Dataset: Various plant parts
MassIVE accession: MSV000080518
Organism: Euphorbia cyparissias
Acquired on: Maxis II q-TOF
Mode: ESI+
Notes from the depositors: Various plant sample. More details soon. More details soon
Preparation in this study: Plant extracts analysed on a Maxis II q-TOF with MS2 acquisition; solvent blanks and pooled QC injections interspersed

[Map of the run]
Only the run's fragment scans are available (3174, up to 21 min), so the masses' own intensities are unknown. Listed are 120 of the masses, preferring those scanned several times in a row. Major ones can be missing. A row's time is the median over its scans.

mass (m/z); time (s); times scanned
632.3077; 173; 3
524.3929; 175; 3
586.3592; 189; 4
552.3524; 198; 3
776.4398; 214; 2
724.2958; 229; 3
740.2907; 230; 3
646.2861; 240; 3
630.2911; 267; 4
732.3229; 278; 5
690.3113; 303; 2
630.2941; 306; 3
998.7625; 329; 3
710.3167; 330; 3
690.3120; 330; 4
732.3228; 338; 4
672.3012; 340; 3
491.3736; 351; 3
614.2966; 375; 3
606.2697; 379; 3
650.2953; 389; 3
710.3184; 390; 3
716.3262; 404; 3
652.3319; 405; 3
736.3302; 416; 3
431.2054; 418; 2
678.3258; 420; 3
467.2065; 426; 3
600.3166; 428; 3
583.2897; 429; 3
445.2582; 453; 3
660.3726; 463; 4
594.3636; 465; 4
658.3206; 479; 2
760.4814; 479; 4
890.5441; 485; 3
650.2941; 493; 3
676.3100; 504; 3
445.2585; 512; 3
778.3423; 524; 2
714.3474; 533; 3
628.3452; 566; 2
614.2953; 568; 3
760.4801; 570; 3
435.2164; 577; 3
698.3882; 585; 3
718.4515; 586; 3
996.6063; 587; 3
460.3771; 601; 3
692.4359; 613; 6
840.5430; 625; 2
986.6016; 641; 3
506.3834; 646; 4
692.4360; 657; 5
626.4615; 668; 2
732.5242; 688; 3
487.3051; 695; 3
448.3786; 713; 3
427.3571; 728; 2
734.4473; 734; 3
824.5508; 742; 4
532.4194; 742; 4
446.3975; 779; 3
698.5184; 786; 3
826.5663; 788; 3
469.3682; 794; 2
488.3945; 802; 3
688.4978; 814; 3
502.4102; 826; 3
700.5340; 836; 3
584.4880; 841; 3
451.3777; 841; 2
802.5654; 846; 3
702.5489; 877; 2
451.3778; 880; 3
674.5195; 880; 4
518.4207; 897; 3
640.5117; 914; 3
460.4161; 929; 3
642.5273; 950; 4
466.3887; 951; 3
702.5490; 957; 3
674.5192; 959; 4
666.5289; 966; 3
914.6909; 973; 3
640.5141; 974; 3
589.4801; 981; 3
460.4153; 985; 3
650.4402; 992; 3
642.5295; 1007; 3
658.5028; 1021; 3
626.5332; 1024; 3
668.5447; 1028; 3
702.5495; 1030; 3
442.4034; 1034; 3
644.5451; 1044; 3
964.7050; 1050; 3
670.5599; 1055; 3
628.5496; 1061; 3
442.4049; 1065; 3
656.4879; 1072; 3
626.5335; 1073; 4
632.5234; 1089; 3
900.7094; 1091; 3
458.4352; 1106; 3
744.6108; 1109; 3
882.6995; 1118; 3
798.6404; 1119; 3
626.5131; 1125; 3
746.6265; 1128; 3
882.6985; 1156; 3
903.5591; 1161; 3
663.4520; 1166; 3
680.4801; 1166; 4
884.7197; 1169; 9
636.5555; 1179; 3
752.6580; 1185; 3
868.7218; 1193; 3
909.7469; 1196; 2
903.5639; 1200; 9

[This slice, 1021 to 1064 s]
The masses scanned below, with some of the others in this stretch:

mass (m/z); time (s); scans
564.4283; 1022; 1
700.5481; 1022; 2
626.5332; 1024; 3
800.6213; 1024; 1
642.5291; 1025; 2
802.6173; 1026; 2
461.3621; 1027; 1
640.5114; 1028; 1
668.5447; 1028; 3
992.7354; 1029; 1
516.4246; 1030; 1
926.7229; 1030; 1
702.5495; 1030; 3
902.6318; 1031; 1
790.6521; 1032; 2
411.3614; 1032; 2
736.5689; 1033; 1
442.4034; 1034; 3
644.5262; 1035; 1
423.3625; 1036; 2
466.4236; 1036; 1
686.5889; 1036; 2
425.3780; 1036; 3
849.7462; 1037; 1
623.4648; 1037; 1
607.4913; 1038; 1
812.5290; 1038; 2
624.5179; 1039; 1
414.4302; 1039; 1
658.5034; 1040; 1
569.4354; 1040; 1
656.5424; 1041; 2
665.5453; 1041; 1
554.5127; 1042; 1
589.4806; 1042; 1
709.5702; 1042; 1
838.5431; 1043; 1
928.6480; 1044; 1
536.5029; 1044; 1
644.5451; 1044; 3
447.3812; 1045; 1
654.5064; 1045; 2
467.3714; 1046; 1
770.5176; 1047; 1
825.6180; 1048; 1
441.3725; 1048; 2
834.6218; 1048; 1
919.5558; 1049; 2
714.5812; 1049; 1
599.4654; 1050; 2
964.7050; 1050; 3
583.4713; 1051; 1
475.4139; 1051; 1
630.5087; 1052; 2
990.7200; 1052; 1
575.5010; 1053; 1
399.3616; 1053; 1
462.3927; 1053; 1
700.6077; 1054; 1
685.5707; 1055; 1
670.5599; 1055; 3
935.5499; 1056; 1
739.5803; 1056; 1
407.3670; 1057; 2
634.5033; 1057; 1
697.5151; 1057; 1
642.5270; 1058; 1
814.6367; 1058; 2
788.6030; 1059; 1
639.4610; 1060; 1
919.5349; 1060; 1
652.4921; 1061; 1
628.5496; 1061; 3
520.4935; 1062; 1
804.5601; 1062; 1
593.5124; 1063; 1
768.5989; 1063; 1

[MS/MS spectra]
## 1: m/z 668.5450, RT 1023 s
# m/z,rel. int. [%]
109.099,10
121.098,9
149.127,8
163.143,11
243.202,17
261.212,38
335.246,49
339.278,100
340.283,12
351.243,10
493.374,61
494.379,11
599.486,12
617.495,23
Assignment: Tentative composition C39H74NO7+. This scan alone may not settle the call.
Peak assignments:
- 599.486 C35H67O7+ loss of C4H7N

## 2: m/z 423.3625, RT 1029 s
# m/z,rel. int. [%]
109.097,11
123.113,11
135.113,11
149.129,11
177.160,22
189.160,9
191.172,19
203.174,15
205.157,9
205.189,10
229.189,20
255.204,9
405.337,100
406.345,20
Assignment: Tentative composition C30H47O+. This scan alone may not settle the call.

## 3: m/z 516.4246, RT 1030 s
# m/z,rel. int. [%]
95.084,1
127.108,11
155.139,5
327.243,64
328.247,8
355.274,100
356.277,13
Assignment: The ion is C29H58NO6+. Likely class: Glycerolipids. This scan alone may not settle the call.

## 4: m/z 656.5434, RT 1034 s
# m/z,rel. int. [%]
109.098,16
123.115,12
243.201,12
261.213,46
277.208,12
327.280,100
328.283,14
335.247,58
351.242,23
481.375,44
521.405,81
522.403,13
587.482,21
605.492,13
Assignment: The ion is C38H74NO7+. This scan alone may not settle the call.
Peak assignments:
- 587.482 C34H67O7+ loss of C4H7N
- 123.115 C9H15+

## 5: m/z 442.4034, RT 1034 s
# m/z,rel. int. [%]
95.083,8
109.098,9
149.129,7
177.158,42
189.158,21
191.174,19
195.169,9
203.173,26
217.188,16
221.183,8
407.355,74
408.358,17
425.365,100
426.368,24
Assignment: Tentative composition C30H52NO+.

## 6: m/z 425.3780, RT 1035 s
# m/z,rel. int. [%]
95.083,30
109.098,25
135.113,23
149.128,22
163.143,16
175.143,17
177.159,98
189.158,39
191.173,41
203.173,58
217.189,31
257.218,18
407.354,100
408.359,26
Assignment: The ion is C30H49O+. Some main peaks are unassigned, so the spectrum may be mixed.

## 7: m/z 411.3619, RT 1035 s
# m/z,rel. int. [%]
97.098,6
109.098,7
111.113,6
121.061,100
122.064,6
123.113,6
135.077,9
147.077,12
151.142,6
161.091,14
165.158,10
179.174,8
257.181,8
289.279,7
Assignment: The ion is C29H47O+. This scan alone may not settle the call. Some main peaks are unassigned, so the spectrum may be mixed.

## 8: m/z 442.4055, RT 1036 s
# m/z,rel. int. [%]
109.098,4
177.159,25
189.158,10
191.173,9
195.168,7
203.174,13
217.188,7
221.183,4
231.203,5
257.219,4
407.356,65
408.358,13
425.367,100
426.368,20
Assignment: Tentative composition C30H52NO+.

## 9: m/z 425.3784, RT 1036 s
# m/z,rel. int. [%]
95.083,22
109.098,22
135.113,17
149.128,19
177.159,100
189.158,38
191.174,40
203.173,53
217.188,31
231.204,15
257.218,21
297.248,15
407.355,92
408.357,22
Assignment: The ion is C30H49O+. Some main peaks are unassigned, so the spectrum may be mixed.

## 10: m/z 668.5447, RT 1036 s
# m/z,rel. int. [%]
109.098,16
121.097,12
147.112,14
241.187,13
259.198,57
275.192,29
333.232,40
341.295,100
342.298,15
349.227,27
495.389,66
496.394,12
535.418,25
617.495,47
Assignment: Tentative composition C39H74NO7+. This scan alone may not settle the call.

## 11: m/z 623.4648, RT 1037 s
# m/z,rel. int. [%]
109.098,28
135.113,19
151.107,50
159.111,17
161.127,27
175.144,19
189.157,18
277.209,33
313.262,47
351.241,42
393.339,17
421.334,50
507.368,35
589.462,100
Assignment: Tentative composition C40H63O5+. This scan alone may not settle the call. Some main peaks are unassigned, so the spectrum may be mixed.

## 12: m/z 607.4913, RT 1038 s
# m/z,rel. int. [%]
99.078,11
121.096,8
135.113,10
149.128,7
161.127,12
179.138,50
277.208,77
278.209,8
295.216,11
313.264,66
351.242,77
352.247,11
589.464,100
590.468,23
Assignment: Tentative composition C37H67O6+. This scan alone may not settle the call. Some main peaks are unassigned, so the spectrum may be mixed.

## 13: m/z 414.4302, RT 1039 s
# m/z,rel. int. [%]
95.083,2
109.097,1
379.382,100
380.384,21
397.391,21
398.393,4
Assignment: Ion C26H56NO2+, likely [M+NH4]+ of C26H52O2; structure open.

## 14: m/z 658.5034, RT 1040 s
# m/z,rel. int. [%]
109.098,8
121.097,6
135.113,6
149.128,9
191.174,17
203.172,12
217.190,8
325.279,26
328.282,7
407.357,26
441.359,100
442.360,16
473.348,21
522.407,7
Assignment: The ion is C40H68NO6+. This scan alone may not settle the call.
Peak assignments:
- 441.359 C26H49O5+
- 328.282 C19H38NO3+

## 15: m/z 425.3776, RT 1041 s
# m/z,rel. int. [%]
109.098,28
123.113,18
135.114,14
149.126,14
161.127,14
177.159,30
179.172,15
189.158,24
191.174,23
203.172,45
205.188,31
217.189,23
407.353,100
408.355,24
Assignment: The ion is C30H49O+.

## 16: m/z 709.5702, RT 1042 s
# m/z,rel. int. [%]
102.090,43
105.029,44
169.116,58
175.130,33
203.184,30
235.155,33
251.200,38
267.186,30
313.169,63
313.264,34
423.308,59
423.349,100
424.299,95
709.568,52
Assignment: Tentative composition C41H77N2O7+. This ion alone may not settle the call.
Peak assignments:
- 709.568 C41H77N2O7+ precursor
- 423.349 C26H47O4+
- 313.264 C21H33N2+
- 267.186 C18H23N2+
- 251.200 C16H27O2+
- 235.155 C11H23O5+
- 105.029 C2H5N2O3+
- 102.090 C5H12NO+

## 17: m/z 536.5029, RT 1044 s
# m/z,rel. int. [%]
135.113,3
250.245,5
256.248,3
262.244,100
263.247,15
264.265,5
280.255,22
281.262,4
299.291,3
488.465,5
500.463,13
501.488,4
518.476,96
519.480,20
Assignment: The ion is C34H66NO3+. This scan alone may not settle the call. Some main peaks are unassigned, so the spectrum may be mixed.

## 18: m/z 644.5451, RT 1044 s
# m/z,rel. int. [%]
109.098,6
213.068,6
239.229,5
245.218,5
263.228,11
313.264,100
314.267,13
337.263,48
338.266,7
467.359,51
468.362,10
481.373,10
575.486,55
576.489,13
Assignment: Tentative composition C37H74NO7+. This scan alone may not settle the call.
Peak assignments:
- 575.486 C33H67O7+ loss of C4H7N

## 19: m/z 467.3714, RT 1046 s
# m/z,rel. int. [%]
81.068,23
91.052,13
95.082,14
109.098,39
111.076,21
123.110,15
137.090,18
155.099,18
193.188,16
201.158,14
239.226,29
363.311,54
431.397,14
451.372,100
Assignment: Precursor loses HCl to 431.397.

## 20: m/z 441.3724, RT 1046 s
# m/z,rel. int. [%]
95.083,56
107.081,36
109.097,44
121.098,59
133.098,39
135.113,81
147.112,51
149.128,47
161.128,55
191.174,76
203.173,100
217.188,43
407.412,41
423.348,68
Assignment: The ion is C30H49O2+. Some main peaks are unassigned, so the spectrum may be mixed.

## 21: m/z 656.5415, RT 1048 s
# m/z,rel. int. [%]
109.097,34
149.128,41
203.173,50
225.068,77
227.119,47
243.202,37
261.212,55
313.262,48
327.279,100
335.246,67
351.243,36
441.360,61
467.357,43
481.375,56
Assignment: Tentative composition C38H74NO7+. This scan alone may not settle the call.

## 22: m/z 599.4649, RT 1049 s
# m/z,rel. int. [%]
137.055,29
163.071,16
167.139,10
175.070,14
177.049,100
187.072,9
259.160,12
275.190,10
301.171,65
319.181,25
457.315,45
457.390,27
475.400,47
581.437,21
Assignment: The ion is C38H63O5+. This scan alone may not settle the call. Some main peaks are unassigned, so the spectrum may be mixed.

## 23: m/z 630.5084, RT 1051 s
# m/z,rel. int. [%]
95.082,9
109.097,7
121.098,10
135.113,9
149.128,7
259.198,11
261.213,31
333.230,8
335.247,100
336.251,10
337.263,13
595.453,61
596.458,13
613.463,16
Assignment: Tentative composition C39H68NO5+. Some main peaks are unassigned, so the spectrum may be mixed.

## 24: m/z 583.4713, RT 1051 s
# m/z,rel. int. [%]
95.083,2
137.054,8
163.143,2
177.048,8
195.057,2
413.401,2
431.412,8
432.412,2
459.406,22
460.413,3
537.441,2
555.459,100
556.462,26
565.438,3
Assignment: Tentative composition C38H63O4+. This scan alone may not settle the call. Some main peaks are unassigned, so the spectrum may be mixed.

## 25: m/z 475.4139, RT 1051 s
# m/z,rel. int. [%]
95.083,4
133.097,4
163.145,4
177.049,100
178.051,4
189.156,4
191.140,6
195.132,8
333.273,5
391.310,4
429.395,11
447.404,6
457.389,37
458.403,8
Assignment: Tentative composition C31H55O3+. This scan alone may not settle the call. Some main peaks are unassigned, so the spectrum may be mixed.

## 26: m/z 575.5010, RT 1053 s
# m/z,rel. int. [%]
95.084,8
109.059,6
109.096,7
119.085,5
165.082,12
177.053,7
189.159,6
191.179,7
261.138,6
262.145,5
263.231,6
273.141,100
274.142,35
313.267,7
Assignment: Tentative composition C37H67O4+. This scan alone may not settle the call. Some main peaks are unassigned, so the spectrum may be mixed.

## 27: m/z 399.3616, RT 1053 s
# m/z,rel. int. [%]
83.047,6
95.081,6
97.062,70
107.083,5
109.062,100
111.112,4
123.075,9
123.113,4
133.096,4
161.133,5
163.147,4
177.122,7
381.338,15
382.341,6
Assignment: The ion is C28H47O+. This scan alone may not settle the call.

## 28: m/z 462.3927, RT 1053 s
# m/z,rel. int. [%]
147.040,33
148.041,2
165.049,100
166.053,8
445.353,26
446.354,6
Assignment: Tentative composition C29H52NO3+. Some main peaks are unassigned, so the spectrum may be mixed.

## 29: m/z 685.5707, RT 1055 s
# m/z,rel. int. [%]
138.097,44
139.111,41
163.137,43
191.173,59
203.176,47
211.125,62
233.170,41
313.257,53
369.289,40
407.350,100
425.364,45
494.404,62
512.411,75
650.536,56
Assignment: Precursor loses H2O + NH3 to 650.536.

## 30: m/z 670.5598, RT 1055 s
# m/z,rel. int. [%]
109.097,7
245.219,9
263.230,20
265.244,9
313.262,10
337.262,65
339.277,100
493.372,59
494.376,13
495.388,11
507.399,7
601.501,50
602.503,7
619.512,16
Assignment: Tentative composition C39H76NO7+. This scan alone may not settle the call.
Peak assignments:
- 601.501 C35H69O7+ loss of C4H7N

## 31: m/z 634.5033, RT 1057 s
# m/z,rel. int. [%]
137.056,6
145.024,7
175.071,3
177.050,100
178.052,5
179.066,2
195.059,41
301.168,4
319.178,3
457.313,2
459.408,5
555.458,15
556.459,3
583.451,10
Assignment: Tentative composition C38H68NO6+. This scan alone may not settle the call. Some main peaks are unassigned, so the spectrum may be mixed.

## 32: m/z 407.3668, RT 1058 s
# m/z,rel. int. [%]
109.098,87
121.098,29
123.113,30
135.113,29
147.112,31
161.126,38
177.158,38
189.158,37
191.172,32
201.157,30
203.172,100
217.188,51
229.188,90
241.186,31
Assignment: The ion is C30H47+.

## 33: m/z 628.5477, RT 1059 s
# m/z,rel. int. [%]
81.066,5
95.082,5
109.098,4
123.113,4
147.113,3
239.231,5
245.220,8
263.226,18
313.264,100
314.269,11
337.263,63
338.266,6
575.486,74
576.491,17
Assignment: Tentative composition C37H74NO6+.

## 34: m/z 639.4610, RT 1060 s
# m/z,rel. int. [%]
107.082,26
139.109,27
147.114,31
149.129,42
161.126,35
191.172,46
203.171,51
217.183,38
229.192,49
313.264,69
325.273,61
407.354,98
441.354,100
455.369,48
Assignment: Ion C38H64NaO6+, likely [M+Na]+ of C38H64O6; structure open. This ion alone may not settle the call.
Peak assignments:
- 407.354 C26H47O3+
- 139.109 C7H16NaO+

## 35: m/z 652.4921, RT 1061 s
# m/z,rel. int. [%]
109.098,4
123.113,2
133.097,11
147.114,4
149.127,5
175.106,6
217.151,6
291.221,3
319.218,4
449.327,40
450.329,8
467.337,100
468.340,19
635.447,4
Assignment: Tentative composition C41H66NO5+. This scan alone may not settle the call.
Peak assignments:
- 449.327 C27H45O5+

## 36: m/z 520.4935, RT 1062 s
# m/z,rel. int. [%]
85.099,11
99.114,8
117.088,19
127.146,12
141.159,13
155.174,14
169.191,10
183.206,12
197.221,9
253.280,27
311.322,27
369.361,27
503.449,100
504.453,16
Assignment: The ion is C30H66NO5+. This scan alone may not settle the call. Some main peaks are unassigned, so the spectrum may be mixed.

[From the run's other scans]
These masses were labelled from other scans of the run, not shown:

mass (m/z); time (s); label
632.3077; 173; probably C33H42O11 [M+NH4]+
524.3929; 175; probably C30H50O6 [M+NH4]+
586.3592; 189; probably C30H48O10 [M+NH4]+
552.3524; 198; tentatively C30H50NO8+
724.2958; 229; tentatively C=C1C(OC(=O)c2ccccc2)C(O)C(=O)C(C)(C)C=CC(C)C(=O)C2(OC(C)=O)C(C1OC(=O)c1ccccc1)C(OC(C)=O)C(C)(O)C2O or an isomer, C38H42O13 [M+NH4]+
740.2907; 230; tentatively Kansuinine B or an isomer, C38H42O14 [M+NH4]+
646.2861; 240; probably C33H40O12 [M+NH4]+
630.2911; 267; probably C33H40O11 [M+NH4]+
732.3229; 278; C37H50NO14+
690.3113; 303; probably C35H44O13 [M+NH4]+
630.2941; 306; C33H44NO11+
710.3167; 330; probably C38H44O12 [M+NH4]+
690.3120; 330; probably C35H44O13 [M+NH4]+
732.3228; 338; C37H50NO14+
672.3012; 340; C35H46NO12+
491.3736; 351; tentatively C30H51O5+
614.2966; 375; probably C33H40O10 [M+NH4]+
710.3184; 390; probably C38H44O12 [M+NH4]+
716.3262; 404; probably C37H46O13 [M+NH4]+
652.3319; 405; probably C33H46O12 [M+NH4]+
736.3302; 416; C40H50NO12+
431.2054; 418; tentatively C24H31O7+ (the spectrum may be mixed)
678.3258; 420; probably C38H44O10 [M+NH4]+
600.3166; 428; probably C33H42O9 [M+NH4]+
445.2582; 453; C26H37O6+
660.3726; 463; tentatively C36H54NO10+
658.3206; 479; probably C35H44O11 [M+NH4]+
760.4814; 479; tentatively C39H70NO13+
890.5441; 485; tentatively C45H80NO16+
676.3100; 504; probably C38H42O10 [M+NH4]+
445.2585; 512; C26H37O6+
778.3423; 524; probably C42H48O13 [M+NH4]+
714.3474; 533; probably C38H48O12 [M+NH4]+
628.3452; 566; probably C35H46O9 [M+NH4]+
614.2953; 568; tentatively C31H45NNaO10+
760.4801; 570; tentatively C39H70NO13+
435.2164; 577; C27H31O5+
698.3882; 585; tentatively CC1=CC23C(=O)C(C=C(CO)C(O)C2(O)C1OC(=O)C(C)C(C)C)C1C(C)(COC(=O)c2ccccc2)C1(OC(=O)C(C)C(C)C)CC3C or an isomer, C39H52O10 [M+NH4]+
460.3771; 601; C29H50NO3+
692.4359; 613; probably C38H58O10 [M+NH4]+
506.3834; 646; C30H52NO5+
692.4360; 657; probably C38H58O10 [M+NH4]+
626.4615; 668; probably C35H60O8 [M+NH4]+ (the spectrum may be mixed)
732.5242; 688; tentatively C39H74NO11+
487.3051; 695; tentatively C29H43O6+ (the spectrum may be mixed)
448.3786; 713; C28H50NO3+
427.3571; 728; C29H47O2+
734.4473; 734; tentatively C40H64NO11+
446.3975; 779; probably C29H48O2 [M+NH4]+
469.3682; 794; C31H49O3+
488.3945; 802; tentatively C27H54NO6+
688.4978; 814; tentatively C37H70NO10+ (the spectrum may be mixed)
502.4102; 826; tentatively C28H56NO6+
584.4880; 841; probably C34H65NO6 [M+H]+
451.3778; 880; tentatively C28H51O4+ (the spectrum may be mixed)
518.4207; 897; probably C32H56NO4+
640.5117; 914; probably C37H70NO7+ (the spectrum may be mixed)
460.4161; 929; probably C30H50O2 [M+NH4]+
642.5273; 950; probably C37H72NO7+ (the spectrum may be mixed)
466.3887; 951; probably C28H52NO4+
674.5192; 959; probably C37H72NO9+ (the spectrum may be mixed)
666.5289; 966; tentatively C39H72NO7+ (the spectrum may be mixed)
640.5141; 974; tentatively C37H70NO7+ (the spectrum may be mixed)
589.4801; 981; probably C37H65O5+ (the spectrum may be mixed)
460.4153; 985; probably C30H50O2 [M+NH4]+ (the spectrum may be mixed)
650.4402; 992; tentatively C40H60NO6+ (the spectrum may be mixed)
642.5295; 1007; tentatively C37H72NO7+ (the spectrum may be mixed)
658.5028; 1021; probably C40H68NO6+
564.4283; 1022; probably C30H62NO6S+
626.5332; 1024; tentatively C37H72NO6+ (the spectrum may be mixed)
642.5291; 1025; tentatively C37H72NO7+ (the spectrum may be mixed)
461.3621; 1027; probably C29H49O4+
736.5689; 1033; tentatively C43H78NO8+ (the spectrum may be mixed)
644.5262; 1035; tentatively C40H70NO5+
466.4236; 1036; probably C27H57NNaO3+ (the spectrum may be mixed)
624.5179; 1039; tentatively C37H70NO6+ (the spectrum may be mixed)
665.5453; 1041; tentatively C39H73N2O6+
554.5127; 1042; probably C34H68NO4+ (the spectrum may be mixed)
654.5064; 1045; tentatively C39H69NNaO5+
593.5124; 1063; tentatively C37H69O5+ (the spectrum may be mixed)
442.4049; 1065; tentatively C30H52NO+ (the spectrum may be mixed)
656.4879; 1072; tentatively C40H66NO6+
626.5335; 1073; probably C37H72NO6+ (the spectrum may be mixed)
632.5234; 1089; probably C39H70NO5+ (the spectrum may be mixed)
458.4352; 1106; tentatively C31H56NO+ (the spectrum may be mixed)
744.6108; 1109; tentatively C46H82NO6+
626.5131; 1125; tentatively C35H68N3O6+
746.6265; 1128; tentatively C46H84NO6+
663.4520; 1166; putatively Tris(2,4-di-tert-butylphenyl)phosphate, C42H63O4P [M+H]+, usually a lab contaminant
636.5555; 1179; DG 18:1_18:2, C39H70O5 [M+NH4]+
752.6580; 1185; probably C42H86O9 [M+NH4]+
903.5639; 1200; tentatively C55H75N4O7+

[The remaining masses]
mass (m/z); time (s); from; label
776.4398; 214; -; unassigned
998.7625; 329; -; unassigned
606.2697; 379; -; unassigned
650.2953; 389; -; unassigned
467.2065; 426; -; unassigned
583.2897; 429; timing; probably [M+H]+ of the molecule that gives 600.3166 (C33H42O9)
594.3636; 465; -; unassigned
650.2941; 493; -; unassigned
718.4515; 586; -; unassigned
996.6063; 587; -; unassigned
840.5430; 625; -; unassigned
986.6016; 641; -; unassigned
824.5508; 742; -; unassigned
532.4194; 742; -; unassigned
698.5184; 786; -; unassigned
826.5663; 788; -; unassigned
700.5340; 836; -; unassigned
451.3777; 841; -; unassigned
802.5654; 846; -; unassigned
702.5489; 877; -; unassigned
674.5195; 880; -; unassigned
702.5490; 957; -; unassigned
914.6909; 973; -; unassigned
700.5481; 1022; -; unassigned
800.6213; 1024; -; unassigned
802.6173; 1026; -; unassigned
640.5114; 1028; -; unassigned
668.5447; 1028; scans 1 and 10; tentatively C39H74NO7+
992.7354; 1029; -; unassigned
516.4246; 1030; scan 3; probably C29H58NO6+
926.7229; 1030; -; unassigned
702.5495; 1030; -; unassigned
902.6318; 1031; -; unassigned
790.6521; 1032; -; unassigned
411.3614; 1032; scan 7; probably C29H47O+ (the spectrum may be mixed)
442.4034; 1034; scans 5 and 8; tentatively C30H52NO+
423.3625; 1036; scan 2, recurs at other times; tentatively C30H47O+ (perhaps background, or a peak's tail)
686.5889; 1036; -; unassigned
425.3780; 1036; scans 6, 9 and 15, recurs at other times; probably C30H49O+ (the spectrum may be mixed) (perhaps background, or a peak's tail)
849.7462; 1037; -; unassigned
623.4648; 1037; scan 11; tentatively C40H63O5+ (the spectrum may be mixed)
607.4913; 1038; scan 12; tentatively C37H67O6+ (the spectrum may be mixed)
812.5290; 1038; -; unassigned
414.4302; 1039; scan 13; probably C26H52O2 [M+NH4]+
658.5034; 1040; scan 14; probably C40H68NO6+
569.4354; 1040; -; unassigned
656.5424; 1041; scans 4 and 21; probably C38H74NO7+
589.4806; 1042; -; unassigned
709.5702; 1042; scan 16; tentatively C41H77N2O7+
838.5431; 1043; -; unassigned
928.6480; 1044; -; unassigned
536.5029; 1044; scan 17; probably C34H66NO3+ (the spectrum may be mixed)
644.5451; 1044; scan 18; tentatively C37H74NO7+
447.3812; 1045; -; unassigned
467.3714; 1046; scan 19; unassigned
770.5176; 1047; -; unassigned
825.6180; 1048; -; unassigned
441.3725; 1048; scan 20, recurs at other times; probably C30H49O2+ (the spectrum may be mixed) (perhaps background, or a peak's tail)
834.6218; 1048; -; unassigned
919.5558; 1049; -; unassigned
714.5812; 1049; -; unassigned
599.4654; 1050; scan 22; probably C38H63O5+ (the spectrum may be mixed)
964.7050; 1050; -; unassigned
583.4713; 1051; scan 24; tentatively C38H63O4+ (the spectrum may be mixed)
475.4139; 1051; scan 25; tentatively C31H55O3+ (the spectrum may be mixed)
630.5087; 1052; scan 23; tentatively C39H68NO5+ (the spectrum may be mixed)
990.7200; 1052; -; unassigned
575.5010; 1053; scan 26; tentatively C37H67O4+ (the spectrum may be mixed)
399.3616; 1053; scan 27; probably C28H47O+
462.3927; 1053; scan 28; tentatively C29H52NO3+ (the spectrum may be mixed)
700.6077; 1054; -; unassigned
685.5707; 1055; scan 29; unassigned
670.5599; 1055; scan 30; tentatively C39H76NO7+
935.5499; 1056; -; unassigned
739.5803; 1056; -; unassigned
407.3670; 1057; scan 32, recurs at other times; probably C30H47+ (perhaps background, or a peak's tail)
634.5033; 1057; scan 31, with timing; probably [M+NH4]+ of the molecule that gives 639.4610 (C38H64O6)
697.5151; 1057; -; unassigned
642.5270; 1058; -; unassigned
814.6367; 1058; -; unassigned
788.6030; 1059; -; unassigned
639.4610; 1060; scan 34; probably C38H64O6 [M+Na]+
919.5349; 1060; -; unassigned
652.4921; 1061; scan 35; tentatively C41H66NO5+
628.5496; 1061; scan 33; tentatively C37H74NO6+
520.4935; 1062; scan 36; probably C30H66NO5+ (the spectrum may be mixed)
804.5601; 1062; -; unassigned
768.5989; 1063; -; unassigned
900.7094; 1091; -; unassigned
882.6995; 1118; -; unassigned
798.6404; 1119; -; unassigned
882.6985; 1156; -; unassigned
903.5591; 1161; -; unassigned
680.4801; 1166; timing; probably [M+NH4]+ of the molecule that gives 663.4520 (putatively Tris(2,4-di-tert-butylphenyl)phosphate), usually a lab contaminant
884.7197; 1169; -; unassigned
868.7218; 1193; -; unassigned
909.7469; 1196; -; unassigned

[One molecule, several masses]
- At 428 s, 2 masses probably come from one molecule, C33H42O9: 600.3166 [M+NH4]+ and 583.2897 [M+H]+.
- At 1060 s, 2 masses probably come from one molecule, C38H64O6: 639.4610 [M+Na]+ and 634.5033 [M+NH4]+.
- At 1166 s, 2 masses probably come from one molecule, putatively Tris(2,4-di-tert-butylphenyl)phosphate (C42H63O4P), usually a lab contaminant: 663.4520 [M+H]+ and 680.4801 [M+NH4]+.